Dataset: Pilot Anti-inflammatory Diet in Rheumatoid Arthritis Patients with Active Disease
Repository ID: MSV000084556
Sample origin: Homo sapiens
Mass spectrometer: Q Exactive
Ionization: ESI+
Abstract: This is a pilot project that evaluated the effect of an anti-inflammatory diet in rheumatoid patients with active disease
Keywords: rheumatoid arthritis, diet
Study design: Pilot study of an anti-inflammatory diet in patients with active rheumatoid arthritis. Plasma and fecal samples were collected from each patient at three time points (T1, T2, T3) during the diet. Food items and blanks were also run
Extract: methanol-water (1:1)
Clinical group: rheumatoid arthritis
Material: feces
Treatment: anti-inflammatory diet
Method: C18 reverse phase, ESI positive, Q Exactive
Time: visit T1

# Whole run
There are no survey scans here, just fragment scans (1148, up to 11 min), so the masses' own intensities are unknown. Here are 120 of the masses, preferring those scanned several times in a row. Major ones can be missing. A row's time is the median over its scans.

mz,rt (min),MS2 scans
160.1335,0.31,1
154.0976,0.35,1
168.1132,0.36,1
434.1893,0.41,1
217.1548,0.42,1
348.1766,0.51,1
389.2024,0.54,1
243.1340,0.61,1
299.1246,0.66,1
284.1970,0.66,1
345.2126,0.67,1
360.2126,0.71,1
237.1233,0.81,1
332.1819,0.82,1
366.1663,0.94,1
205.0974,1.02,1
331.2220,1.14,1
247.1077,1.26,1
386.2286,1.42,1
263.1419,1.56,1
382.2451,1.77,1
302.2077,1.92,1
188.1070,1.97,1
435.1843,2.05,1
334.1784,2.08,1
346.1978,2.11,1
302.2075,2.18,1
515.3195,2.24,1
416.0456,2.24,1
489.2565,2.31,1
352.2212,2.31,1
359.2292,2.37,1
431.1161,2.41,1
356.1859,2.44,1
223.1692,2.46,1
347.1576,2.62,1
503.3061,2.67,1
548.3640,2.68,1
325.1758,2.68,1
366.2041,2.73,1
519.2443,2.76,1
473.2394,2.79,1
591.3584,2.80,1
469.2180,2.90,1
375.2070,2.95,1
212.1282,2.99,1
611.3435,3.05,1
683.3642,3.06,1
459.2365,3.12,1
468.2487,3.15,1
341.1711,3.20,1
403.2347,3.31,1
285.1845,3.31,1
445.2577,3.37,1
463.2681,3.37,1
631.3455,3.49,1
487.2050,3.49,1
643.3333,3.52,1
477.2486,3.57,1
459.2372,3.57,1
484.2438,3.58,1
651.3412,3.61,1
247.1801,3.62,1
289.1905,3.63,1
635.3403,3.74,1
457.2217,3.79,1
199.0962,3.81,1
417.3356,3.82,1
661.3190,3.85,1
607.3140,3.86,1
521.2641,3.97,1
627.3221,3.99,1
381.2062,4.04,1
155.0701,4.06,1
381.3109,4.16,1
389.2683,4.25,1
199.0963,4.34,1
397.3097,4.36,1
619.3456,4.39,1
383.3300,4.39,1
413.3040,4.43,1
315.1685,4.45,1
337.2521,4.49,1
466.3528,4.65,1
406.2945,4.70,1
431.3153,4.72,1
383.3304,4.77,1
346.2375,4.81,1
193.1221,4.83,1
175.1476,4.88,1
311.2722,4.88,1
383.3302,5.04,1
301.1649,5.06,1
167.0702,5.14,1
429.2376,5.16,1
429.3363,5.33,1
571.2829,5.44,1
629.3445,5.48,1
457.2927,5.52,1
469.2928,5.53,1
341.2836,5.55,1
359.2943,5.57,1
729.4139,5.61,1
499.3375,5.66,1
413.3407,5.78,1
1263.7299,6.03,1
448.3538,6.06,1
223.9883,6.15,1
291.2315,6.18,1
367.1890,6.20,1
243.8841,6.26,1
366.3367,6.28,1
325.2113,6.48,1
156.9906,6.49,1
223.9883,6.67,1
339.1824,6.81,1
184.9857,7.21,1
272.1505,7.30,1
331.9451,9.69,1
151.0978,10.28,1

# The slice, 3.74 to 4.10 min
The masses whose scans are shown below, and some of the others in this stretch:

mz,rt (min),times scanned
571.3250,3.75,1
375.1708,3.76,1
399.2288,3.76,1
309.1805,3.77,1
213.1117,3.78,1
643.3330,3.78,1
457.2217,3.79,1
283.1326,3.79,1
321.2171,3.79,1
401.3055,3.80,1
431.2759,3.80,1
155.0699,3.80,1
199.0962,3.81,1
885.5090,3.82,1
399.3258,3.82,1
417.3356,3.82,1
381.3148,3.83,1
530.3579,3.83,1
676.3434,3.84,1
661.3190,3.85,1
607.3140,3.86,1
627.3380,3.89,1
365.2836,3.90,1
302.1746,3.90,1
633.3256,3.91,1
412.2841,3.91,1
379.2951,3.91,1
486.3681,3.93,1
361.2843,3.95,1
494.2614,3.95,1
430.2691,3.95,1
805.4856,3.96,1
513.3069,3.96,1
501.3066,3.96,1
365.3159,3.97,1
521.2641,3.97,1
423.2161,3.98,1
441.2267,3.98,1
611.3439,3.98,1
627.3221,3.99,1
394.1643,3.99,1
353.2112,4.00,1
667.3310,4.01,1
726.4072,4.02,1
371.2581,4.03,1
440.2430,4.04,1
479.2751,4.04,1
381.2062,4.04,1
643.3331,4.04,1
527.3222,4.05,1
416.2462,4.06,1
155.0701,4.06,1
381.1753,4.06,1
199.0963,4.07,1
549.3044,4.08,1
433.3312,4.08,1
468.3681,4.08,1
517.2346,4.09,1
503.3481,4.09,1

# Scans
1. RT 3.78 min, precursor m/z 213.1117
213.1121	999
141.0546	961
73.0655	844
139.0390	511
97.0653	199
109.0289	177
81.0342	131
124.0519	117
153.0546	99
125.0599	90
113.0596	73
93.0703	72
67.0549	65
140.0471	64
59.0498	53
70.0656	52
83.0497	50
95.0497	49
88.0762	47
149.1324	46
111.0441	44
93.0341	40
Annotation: C11H17O4+; most likely C11H16O4 as [M+H]+. No structure assigned.
Peaks: 59.0498 C3H7O+ | 67.0549 C5H7+ | 73.0655 C4H9O+ | 81.0342 C5H5O+ | 83.0497 C5H7O+ | 93.0341 C6H5O+ | 93.0703 C7H9+ | 95.0497 C6H7O+ | 97.0653 C6H9O+ | 109.0289 C6H5O2+ | 111.0441 C6H7O2+ | 113.0596 C6H9O2+ | 124.0519 C7H8O2+• | 125.0599 C7H9O2+ (C4H8O2 lost) | 139.0390 C7H7O3+ (C4H10O lost) | 141.0546 C7H9O3+ (C4H8O lost) | 153.0546 C8H9O3+ (C3H8O lost) | 213.1121 C11H17O4+ precursor

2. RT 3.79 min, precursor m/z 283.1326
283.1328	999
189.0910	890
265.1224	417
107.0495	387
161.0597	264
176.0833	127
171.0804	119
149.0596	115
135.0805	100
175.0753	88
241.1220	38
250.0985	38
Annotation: Composition C18H19O3+; not identified further.
Peaks: 107.0495 C7H7O+ | 135.0805 C9H11O+ | 149.0596 C9H9O2+ | 161.0597 C10H9O2+ | 171.0804 C12H11O+ | 175.0753 C11H11O2+ | 176.0833 C11H12O2+• | 189.0910 C12H13O2+ (C6H6O lost) | 241.1220 C16H17O2+ (C2H2O lost) | 265.1224 C18H17O2+ (H2O lost) | 283.1328 C18H19O3+ precursor

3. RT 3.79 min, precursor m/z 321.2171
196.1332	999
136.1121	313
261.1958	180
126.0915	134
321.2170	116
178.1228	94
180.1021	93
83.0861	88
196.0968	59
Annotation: Ion formula probably C18H29N2O3+.
Peaks: 83.0861 C6H11+ | 126.0915 C7H12NO+ | 136.1121 C9H14N+ | 178.1228 C11H16NO+ | 180.1021 C10H14NO2+ | 196.0968 C10H14NO3+ | 196.1332 C11H18NO2+ | 261.1958 C16H25N2O+ (C2H4O2 lost) | 321.2170 C18H29N2O3+ precursor

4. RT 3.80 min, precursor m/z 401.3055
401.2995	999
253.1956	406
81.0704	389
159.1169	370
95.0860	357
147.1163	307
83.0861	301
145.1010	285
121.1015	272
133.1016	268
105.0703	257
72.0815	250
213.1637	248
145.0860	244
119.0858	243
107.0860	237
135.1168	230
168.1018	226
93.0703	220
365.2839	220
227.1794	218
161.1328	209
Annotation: Small ions: 161.1328 C12H17+, 159.1169 C12H15+, 145.1010 C11H13+, 145.0860 C7H13O3+, 135.1168 C10H15+, 133.1016 C10H13+, 121.1015 C9H13+, 119.0858 C9H11+, 107.0860 C8H11+, 105.0703 C8H9+, 95.0860 C7H11+, 93.0703 C7H9+, 83.0861 C6H11+, 81.0704 C6H9+, 72.0815 C4H10N+. No formula scored well. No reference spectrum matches.

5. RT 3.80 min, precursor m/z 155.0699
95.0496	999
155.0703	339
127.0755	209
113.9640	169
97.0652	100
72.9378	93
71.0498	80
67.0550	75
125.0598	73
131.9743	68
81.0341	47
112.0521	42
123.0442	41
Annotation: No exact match. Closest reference: 3,4-Dimethoxy-5-hydroxybenzaldehyde, COc1cc(C=O)cc(O)c1OC ([M+H]+ 183.0652), shifted by -27.9949 (-CO). Ion C8H11O3+, neutral C8H10O3. The formula is firmer than the structure.
Peaks: 67.0550 C5H7+ (C3H4O3 lost) | 95.0496 C6H7O+ (C2H4O2 lost) | 123.0442 C7H7O2+ (CH4O lost) | 127.0755 C7H11O2+ (CO lost) | 155.0703 C8H11O3+ precursor

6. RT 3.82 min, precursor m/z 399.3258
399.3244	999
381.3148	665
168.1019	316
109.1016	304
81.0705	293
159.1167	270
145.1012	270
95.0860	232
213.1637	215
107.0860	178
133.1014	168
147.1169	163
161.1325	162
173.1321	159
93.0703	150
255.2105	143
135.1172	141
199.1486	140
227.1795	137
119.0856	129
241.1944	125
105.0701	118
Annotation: Small ions: 173.1321 C13H17+, 161.1325 C12H17+, 159.1167 C12H15+, 147.1169 C11H15+, 145.1012 C11H13+, 135.1172 C10H15+, 133.1014 C10H13+, 119.0856 C9H11+, 109.1016 C8H13+, 107.0860 C8H11+, 105.0701 C8H9+, 95.0860 C7H11+, 93.0703 C7H9+, 81.0705 C6H9+. No formula scored well. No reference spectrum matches.

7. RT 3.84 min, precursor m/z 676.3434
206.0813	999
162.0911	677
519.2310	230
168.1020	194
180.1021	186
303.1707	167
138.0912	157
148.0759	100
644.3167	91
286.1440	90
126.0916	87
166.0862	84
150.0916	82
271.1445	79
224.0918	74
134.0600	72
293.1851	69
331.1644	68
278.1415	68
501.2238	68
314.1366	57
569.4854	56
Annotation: Small ions: 150.0916 C9H12NO+, 126.0916 C7H12NO+. No formula scored well. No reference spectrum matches.

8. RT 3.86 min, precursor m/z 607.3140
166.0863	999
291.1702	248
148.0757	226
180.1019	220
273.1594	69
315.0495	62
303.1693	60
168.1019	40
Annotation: Composition C33H43N4O7+; not identified further. Likely class: Tetrapyrroles and derivatives.
Peaks: 148.0757 C9H10NO+ | 166.0863 C9H12NO2+ | 168.1019 C9H14NO2+ | 180.1019 C10H14NO2+ | 273.1594 C16H21N2O2+ | 291.1702 C16H23N2O3+ | 315.0495 C16H11O7+

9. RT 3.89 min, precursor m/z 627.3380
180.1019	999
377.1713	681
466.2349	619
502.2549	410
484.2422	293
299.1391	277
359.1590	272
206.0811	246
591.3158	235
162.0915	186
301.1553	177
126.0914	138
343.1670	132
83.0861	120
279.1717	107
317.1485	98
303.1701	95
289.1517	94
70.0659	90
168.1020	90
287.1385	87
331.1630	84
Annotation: C33H47N4O8+; most likely C33H46N4O8 as [M+H]+. No structure assigned. Likely class: Tetrapyrroles and derivatives.
Peaks: 70.0659 C4H8N+ | 83.0861 C6H11+ | 126.0914 C7H12NO+ | 162.0915 C10H12NO+ | 168.1020 C9H14NO2+ | 180.1019 C10H14NO2+ | 206.0811 C11H12NO3+ | 279.1717 C15H23N2O3+ | 287.1385 C16H19N2O3+ | 289.1517 C11H21N4O5+ | 299.1391 C17H19N2O3+ | 301.1553 C17H21N2O3+ | 303.1701 C17H23N2O3+ | 343.1670 C19H23N2O4+ | 359.1590 C16H25NO8+• | 377.1713 C19H25N2O6+ | 466.2349 C26H32N3O5+ | 502.2549 C26H36N3O7+

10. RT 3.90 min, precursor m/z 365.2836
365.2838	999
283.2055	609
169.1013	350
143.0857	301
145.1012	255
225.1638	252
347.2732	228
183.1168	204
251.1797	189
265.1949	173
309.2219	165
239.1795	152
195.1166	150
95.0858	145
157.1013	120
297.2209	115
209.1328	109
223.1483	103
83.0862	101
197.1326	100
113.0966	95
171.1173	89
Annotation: Composition C26H37O+; not identified further.
Peaks: 83.0862 C6H11+ | 95.0858 C7H11+ | 113.0966 C7H13O+ | 143.0857 C11H11+ | 145.1012 C11H13+ | 157.1013 C12H13+ | 169.1013 C13H13+ | 171.1173 C13H15+ | 183.1168 C14H15+ | 195.1166 C15H15+ | 197.1326 C15H17+ | 209.1328 C16H17+ | 223.1483 C17H19+ | 225.1638 C17H21+ | 239.1795 C18H23+ | 251.1797 C19H23+ | 265.1949 C20H25+ | 283.2055 C20H27O+ (C6H10 lost) | 297.2209 C21H29O+ (C5H8 lost) | 309.2219 C22H29O+ (C4H8 lost) | 347.2732 C26H35+ (H2O lost) | 365.2838 C26H37O+ precursor

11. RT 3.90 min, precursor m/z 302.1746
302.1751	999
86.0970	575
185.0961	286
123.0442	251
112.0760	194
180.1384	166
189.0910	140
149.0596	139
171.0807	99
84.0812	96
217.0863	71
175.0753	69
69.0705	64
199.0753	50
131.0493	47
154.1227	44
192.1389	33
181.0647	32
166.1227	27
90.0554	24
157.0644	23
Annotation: C18H24NO3+; most likely C18H23NO3 as [M+H]+. No structure assigned.
Peaks: 69.0705 C5H9+ | 84.0812 C5H10N+ | 86.0970 C5H12N+ | 90.0554 C3H8NO2+ | 112.0760 C6H10NO+ | 123.0442 C7H7O2+ | 131.0493 C9H7O+ | 149.0596 C9H9O2+ | 154.1227 C9H16NO+ | 157.0644 C11H9O+ | 166.1227 C10H16NO+ | 171.0807 C12H11O+ | 175.0753 C11H11O2+ | 180.1384 C11H18NO+ | 185.0961 C13H13O+ | 189.0910 C12H13O2+ | 192.1389 C12H18NO+ | 199.0753 C13H11O2+ | 217.0863 C13H13O3+ (C5H11N lost) | 302.1751 C18H24NO3+ precursor
Chance of each structure for C18H23NO3 [M+H]+: O=C(C=CC=CCCc1ccc(O)c(O)c1)N1CCCCC1 (in silico), p=0.22 | none of these, p=0.78

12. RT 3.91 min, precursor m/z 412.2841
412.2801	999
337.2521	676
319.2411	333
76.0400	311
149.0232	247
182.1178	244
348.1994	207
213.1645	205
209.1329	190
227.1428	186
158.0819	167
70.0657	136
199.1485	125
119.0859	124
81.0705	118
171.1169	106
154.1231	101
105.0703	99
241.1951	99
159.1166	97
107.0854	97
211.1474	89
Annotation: Mass differences fit C2H5NO2 to 337.2521. Small ions: 171.1169 C13H15+, 159.1166 C12H15+, 158.0819 C7H12NO3+, 154.1231 C9H16NO+, 119.0859 C9H11+, 107.0854 C8H11+, 105.0703 C8H9+, 81.0705 C6H9+, 76.0400 C2H6NO2+, 70.0657 C4H8N+. Commonly read as 70.0657 (proline immonium), though other structures fit. No formula scored well. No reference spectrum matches.

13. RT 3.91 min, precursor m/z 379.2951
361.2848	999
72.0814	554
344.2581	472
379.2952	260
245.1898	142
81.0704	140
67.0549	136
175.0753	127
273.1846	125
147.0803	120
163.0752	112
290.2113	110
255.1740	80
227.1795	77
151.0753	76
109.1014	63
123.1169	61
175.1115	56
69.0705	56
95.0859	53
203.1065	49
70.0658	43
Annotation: C22H39N2O3+; most likely C22H38N2O3 as [M+H]+. No structure assigned.
Peaks: 67.0549 C5H7+ | 69.0705 C5H9+ | 70.0658 C4H8N+ | 72.0814 C4H10N+ | 81.0704 C6H9+ | 95.0859 C7H11+ | 109.1014 C8H13+ | 123.1169 C9H15+ | 147.0803 C10H11O+ | 151.0753 C9H11O2+ | 163.0752 C10H11O2+ | 175.0753 C11H11O2+ | 175.1115 C12H15O+ | 203.1065 C13H15O2+ | 245.1898 C17H25O+ | 290.2113 C18H28NO2+ (C4H11NO lost) | 344.2581 C22H34NO2+ (H2O + NH3 lost) | 361.2848 C22H37N2O2+ (H2O lost) | 379.2952 C22H39N2O3+ precursor

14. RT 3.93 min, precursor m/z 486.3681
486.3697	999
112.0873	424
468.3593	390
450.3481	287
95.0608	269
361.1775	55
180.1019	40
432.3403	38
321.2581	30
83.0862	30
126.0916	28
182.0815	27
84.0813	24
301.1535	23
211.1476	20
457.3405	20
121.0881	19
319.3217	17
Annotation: C29H48N3O3+; most likely C29H47N3O3 as [M+H]+. No structure assigned. Likely class: Steroids and steroid derivatives.
Peaks: 83.0862 C6H11+ | 84.0813 C5H10N+ | 95.0608 C5H7N2+ | 112.0873 C5H10N3+ | 126.0916 C7H12NO+ | 180.1019 C10H14NO2+ | 182.0815 C9H12NO3+ | 211.1476 C16H19+ | 321.2581 C24H33+ | 450.3481 C29H44N3O+ (2 H2O lost) | 468.3593 C29H46N3O2+ (H2O lost) | 486.3697 C29H48N3O3+ precursor
Chance of each structure for C29H47N3O3 [M+H]+: CC(CCC(=O)NCCc1cnc[nH]1)C1CCC2C3CC(O)C4CC(O)CCC4(C)C3CCC12C (in silico), p=0.10 | none of these, p=0.90

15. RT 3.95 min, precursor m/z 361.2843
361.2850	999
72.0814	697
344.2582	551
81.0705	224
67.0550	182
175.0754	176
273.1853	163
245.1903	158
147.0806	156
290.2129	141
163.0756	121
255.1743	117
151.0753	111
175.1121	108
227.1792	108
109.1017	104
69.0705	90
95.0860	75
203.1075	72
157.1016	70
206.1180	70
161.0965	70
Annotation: Elutes with scan 13, and the two masses fit one molecule, C22H38N2O3, as [M+H]+ there and [M+H-H2O]+ here. So this ion is probably C22H37N2O2+.
Peaks: 67.0550 C5H7+ | 69.0705 C5H9+ | 72.0814 C4H10N+ | 81.0705 C6H9+ | 95.0860 C7H11+ | 109.1017 C8H13+ | 147.0806 C10H11O+ | 151.0753 C9H11O2+ | 157.1016 C12H13+ | 161.0965 C11H13O+ | 163.0756 C10H11O2+ | 175.0754 C11H11O2+ | 175.1121 C12H15O+ | 203.1075 C13H15O2+ | 206.1180 C12H16NO2+ | 227.1792 C17H23+ | 245.1903 C17H25O+ | 273.1853 C18H25O2+ (C4H12N2 lost) | 290.2129 C18H28NO2+ (C4H9N lost) | 344.2582 C22H34NO2+ (NH3 lost) | 361.2850 C22H37N2O2+ precursor

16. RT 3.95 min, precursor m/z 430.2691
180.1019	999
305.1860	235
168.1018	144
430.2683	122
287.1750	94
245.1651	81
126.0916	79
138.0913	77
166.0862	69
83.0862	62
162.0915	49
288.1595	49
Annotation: Composition C24H36N3O4+; not identified further.
Peaks: 83.0862 C6H11+ | 126.0916 C7H12NO+ | 138.0913 C8H12NO+ | 162.0915 C10H12NO+ | 166.0862 C9H12NO2+ | 168.1018 C9H14NO2+ | 180.1019 C10H14NO2+ | 245.1651 C15H21N2O+ | 287.1750 C17H23N2O2+ | 288.1595 C17H22NO3+ | 305.1860 C17H25N2O3+ | 430.2683 C24H36N3O4+ precursor

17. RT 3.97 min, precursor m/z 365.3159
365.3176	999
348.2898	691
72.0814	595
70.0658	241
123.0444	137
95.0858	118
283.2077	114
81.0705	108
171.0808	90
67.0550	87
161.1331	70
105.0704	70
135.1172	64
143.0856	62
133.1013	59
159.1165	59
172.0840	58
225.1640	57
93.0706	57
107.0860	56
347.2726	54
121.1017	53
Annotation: Tentatively the lipid FA 18:3;O amide of putrescine (C22H40N2O2, [M+H]+).
Peaks: 67.0550 C5H7+ | 70.0658 C4H8N+ | 72.0814 C4H10N+ | 81.0705 C6H9+ | 93.0706 C7H9+ | 95.0858 C7H11+ | 105.0704 C8H9+ | 107.0860 C8H11+ | 121.1017 C9H13+ | 123.0444 C7H7O2+ | 133.1013 C10H13+ | 135.1172 C10H15+ | 143.0856 C11H11+ | 159.1165 C12H15+ | 161.1331 C12H17+ | 171.0808 C12H11O+ | 348.2898 C22H38NO2+ (NH3 lost) | 365.3176 C22H41N2O2+ precursor

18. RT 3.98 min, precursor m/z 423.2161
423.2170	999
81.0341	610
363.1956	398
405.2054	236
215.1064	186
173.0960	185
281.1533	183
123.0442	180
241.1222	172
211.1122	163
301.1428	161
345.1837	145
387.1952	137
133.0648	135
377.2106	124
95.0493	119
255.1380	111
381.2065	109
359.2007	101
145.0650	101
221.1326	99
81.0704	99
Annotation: Ion formula probably C26H31O5+.
Peaks: 81.0341 C5H5O+ | 81.0704 C6H9+ | 95.0493 C6H7O+ | 123.0442 C7H7O2+ | 133.0648 C9H9O+ | 145.0650 C10H9O+ | 173.0960 C12H13O+ | 211.1122 C15H15O+ | 215.1064 C14H15O2+ | 221.1326 C17H17+ | 241.1222 C16H17O2+ | 255.1380 C17H19O2+ | 281.1533 C19H21O2+ | 301.1428 C18H21O4+ | 359.2007 C25H27O2+ (CH2O2 + H2O lost) | 363.1956 C24H27O3+ (C2H4O2 lost) | 377.2106 C25H29O3+ (CH2O2 lost) | 381.2065 C24H29O4+ (C2H2O lost) | 387.1952 C26H27O3+ (2 H2O lost) | 405.2054 C26H29O4+ (H2O lost) | 423.2170 C26H31O5+ precursor

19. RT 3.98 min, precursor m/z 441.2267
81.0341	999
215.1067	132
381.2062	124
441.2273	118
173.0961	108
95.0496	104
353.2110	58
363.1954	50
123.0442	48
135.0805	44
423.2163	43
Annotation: Composition C26H33O6+; not identified further.
Peaks: 81.0341 C5H5O+ | 95.0496 C6H7O+ | 123.0442 C7H7O2+ | 135.0805 C9H11O+ | 173.0961 C12H13O+ | 215.1067 C14H15O2+ | 353.2110 C23H29O3+ (C3H4O3 lost) | 363.1954 C24H27O3+ (C2H6O3 lost) | 381.2062 C24H29O4+ (C2H4O2 lost) | 423.2163 C26H31O5+ (H2O lost) | 441.2273 C26H33O6+ precursor

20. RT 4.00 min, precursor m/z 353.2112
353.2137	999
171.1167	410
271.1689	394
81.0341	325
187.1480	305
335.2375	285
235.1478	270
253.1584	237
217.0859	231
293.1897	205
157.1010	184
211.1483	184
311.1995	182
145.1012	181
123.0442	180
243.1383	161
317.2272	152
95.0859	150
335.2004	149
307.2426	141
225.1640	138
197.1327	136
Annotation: Ion formula probably C23H29O3+.
Peaks: 81.0341 C5H5O+ | 95.0859 C7H11+ | 123.0442 C7H7O2+ | 145.1012 C11H13+ | 157.1010 C12H13+ | 171.1167 C13H15+ | 187.1480 C14H19+ | 197.1327 C15H17+ | 211.1483 C16H19+ | 217.0859 C13H13O3+ | 225.1640 C17H21+ | 235.1478 C18H19+ | 243.1383 C16H19O2+ | 253.1584 C18H21O+ | 271.1689 C18H23O2+ (C5H6O lost) | 293.1897 C21H25O+ (C2H4O2 lost) | 335.2004 C23H27O2+ (H2O lost) | 353.2137 C23H29O3+ precursor

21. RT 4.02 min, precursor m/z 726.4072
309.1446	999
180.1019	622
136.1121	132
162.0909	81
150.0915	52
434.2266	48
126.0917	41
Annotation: Small ions: 150.0915 C9H12NO+, 136.1121 C9H14N+. No formula scored well. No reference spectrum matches.

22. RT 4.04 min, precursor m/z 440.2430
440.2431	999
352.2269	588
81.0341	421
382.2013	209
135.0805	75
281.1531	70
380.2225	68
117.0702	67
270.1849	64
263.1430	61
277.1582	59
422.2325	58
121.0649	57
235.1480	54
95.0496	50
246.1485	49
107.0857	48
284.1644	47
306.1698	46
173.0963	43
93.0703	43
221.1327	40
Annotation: Composition C26H34NO5+; not identified further.
Peaks: 81.0341 C5H5O+ | 93.0703 C7H9+ | 95.0496 C6H7O+ | 107.0857 C8H11+ | 117.0702 C9H9+ | 121.0649 C8H9O+ | 135.0805 C9H11O+ | 173.0963 C12H13O+ | 221.1327 C17H17+ | 235.1480 C18H19+ | 246.1485 C15H20NO2+ | 263.1430 C19H19O+ | 270.1849 C18H24NO+ | 277.1582 C20H21O+ | 281.1531 C19H21O2+ | 284.1644 C18H22NO2+ | 306.1698 C17H24NO4+ | 352.2269 C23H30NO2+ (C3H4O3 lost) | 380.2225 C24H30NO3+ (C2H4O2 lost) | 382.2013 C23H28NO4+ (C3H6O lost) | 422.2325 C26H32NO4+ (H2O lost) | 440.2431 C26H34NO5+ precursor

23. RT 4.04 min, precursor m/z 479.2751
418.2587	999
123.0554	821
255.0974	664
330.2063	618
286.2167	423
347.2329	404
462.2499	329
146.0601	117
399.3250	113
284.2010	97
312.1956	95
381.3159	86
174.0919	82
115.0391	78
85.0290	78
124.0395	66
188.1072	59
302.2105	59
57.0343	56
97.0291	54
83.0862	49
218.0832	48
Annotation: Composition C25H39N2O7+; not identified further.
Peaks: 57.0343 C3H5O+ | 83.0862 C6H11+ | 85.0290 C4H5O2+ | 97.0291 C5H5O2+ | 115.0391 C5H7O3+ | 123.0554 C6H7N2O+ | 124.0395 C6H6NO2+ | 146.0601 C9H8NO+ | 174.0919 C11H12NO+ | 188.1072 C12H14NO+ | 255.0974 C11H15N2O5+ | 284.2010 C19H26NO+ | 286.2167 C19H28NO+ | 312.1956 C20H26NO2+ | 330.2063 C20H28NO3+ | 347.2329 C20H31N2O3+ | 418.2587 C24H36NO5+ (CH3NO2 lost) | 462.2499 C25H36NO7+ (NH3 lost)

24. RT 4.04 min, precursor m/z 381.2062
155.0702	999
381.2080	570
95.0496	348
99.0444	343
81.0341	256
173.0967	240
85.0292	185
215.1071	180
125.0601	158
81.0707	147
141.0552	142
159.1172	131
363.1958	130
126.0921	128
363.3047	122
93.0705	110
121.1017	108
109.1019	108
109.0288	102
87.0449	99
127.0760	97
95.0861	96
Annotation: Ion formula probably C24H29O4+.
Peaks: 81.0341 C5H5O+ | 81.0707 C6H9+ | 85.0292 C4H5O2+ | 87.0449 C4H7O2+ | 93.0705 C7H9+ | 95.0496 C6H7O+ | 95.0861 C7H11+ | 99.0444 C5H7O2+ | 109.0288 C6H5O2+ | 109.1019 C8H13+ | 121.1017 C9H13+ | 125.0601 C7H9O2+ | 127.0760 C7H11O2+ | 141.0552 C7H9O3+ | 155.0702 C8H11O3+ | 159.1172 C12H15+ | 173.0967 C12H13O+ | 215.1071 C14H15O2+ | 363.1958 C24H27O3+ (H2O lost) | 381.2080 C24H29O4+ precursor

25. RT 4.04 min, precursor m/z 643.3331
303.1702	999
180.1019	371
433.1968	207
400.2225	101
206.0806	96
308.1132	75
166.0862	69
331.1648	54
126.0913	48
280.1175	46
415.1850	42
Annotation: C33H47N4O9+; most likely C33H46N4O9 as [M+H]+. No structure assigned. A better scan would help confirm this.
Peaks: 126.0913 C7H12NO+ | 166.0862 C9H12NO2+ | 180.1019 C10H14NO2+ | 303.1702 C17H23N2O3+ | 308.1132 C15H18NO6+ | 331.1648 C18H23N2O4+ | 400.2225 C22H30N3O4+ | 433.1968 C22H29N2O7+

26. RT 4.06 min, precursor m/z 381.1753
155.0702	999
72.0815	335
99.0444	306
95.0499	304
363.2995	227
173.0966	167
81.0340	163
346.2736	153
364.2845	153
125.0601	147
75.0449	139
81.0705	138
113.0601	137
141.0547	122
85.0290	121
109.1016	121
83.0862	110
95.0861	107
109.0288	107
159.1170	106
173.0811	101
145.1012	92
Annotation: Ion formula probably C16H29O10+.
Peaks: 75.0449 C3H7O2+ | 81.0340 C5H5O+ | 81.0705 C6H9+ | 83.0862 C6H11+ | 85.0290 C4H5O2+ | 95.0499 C6H7O+ | 95.0861 C7H11+ | 99.0444 C5H7O2+ | 109.0288 C6H5O2+ | 109.1016 C8H13+ | 113.0601 C6H9O2+ | 125.0601 C7H9O2+ | 141.0547 C7H9O3+ | 145.1012 C11H13+ | 155.0702 C8H11O3+ | 159.1170 C12H15+ | 173.0811 C8H13O4+ | 173.0966 C12H13O+

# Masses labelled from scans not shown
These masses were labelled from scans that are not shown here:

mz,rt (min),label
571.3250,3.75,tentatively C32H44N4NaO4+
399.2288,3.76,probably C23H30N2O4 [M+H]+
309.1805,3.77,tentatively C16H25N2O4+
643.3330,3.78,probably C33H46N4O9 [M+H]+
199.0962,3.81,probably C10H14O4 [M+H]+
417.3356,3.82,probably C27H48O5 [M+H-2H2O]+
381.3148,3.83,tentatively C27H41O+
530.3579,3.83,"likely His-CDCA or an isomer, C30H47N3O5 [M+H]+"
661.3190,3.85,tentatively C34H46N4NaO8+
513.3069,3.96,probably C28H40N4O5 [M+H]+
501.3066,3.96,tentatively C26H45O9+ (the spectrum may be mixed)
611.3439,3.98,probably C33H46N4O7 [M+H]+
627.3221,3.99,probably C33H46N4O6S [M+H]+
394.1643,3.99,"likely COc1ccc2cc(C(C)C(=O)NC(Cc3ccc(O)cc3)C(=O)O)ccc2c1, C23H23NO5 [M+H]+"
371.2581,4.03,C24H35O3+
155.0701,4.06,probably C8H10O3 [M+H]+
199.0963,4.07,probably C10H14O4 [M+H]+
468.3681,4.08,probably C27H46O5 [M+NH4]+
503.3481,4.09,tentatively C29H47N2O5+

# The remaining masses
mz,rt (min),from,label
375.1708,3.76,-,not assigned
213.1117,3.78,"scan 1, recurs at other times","probably C11H16O4 [M+H]+ (perhaps background, or a peak's tail)"
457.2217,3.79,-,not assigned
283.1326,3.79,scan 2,C18H19O3+
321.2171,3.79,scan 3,tentatively C18H29N2O3+
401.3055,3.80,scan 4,not assigned
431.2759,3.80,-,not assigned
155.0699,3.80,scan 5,probably C8H10O3 [M+H]+
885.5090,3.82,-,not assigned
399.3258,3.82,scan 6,not assigned
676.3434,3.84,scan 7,not assigned
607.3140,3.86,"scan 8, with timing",probably [M+H-2H2O]+ of the molecule that gives 643.3330 (C33H46N4O9)
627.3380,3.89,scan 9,probably C33H46N4O8 [M+H]+
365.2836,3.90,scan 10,C26H37O+
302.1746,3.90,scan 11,probably C18H23NO3 [M+H]+
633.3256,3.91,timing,probably [M+Na]+ of the molecule that gives 611.3439 (C33H46N4O7)
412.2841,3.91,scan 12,not assigned
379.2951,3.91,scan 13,probably C22H38N2O3 [M+H]+
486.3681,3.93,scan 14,probably C29H47N3O3 [M+H]+
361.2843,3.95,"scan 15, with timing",probably [M+H-H2O]+ of the molecule that gives 379.2951 (C22H38N2O3)
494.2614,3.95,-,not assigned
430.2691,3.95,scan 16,C24H36N3O4+
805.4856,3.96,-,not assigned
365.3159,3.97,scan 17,"tentatively FA 18:3;O amide of putrescine, C22H40N2O2 [M+H]+"
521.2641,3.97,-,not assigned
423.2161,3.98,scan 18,tentatively C26H31O5+
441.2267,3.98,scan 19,C26H33O6+
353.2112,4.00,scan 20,tentatively C23H29O3+
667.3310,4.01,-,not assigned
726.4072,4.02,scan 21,not assigned
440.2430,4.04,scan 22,C26H34NO5+
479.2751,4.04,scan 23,C25H39N2O7+
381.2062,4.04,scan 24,tentatively C24H29O4+
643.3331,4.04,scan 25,probably C33H46N4O9 [M+H]+
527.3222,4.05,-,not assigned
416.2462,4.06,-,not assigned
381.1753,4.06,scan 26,tentatively C16H29O10+
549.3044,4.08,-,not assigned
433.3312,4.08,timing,probably [M+H-H2O]+ of the molecule that gives 468.3681 (C27H46O5)
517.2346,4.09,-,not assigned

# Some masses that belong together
- At 3.78 min, 2 masses probably come from one molecule, C33H46N4O9: 643.3330 [M+H]+ and 607.3140 [M+H-2H2O]+.
- At 3.91 min, 2 masses probably come from one molecule, C22H38N2O3: 379.2951 [M+H]+ and 361.2843 [M+H-H2O]+.
- At 3.98 min, 2 masses probably come from one molecule, C33H46N4O7: 611.3439 [M+H]+ and 633.3256 [M+Na]+.
- At 4.08 min, 2 masses probably come from one molecule, C27H46O5: 468.3681 [M+NH4]+ and 433.3312 [M+H-H2O]+.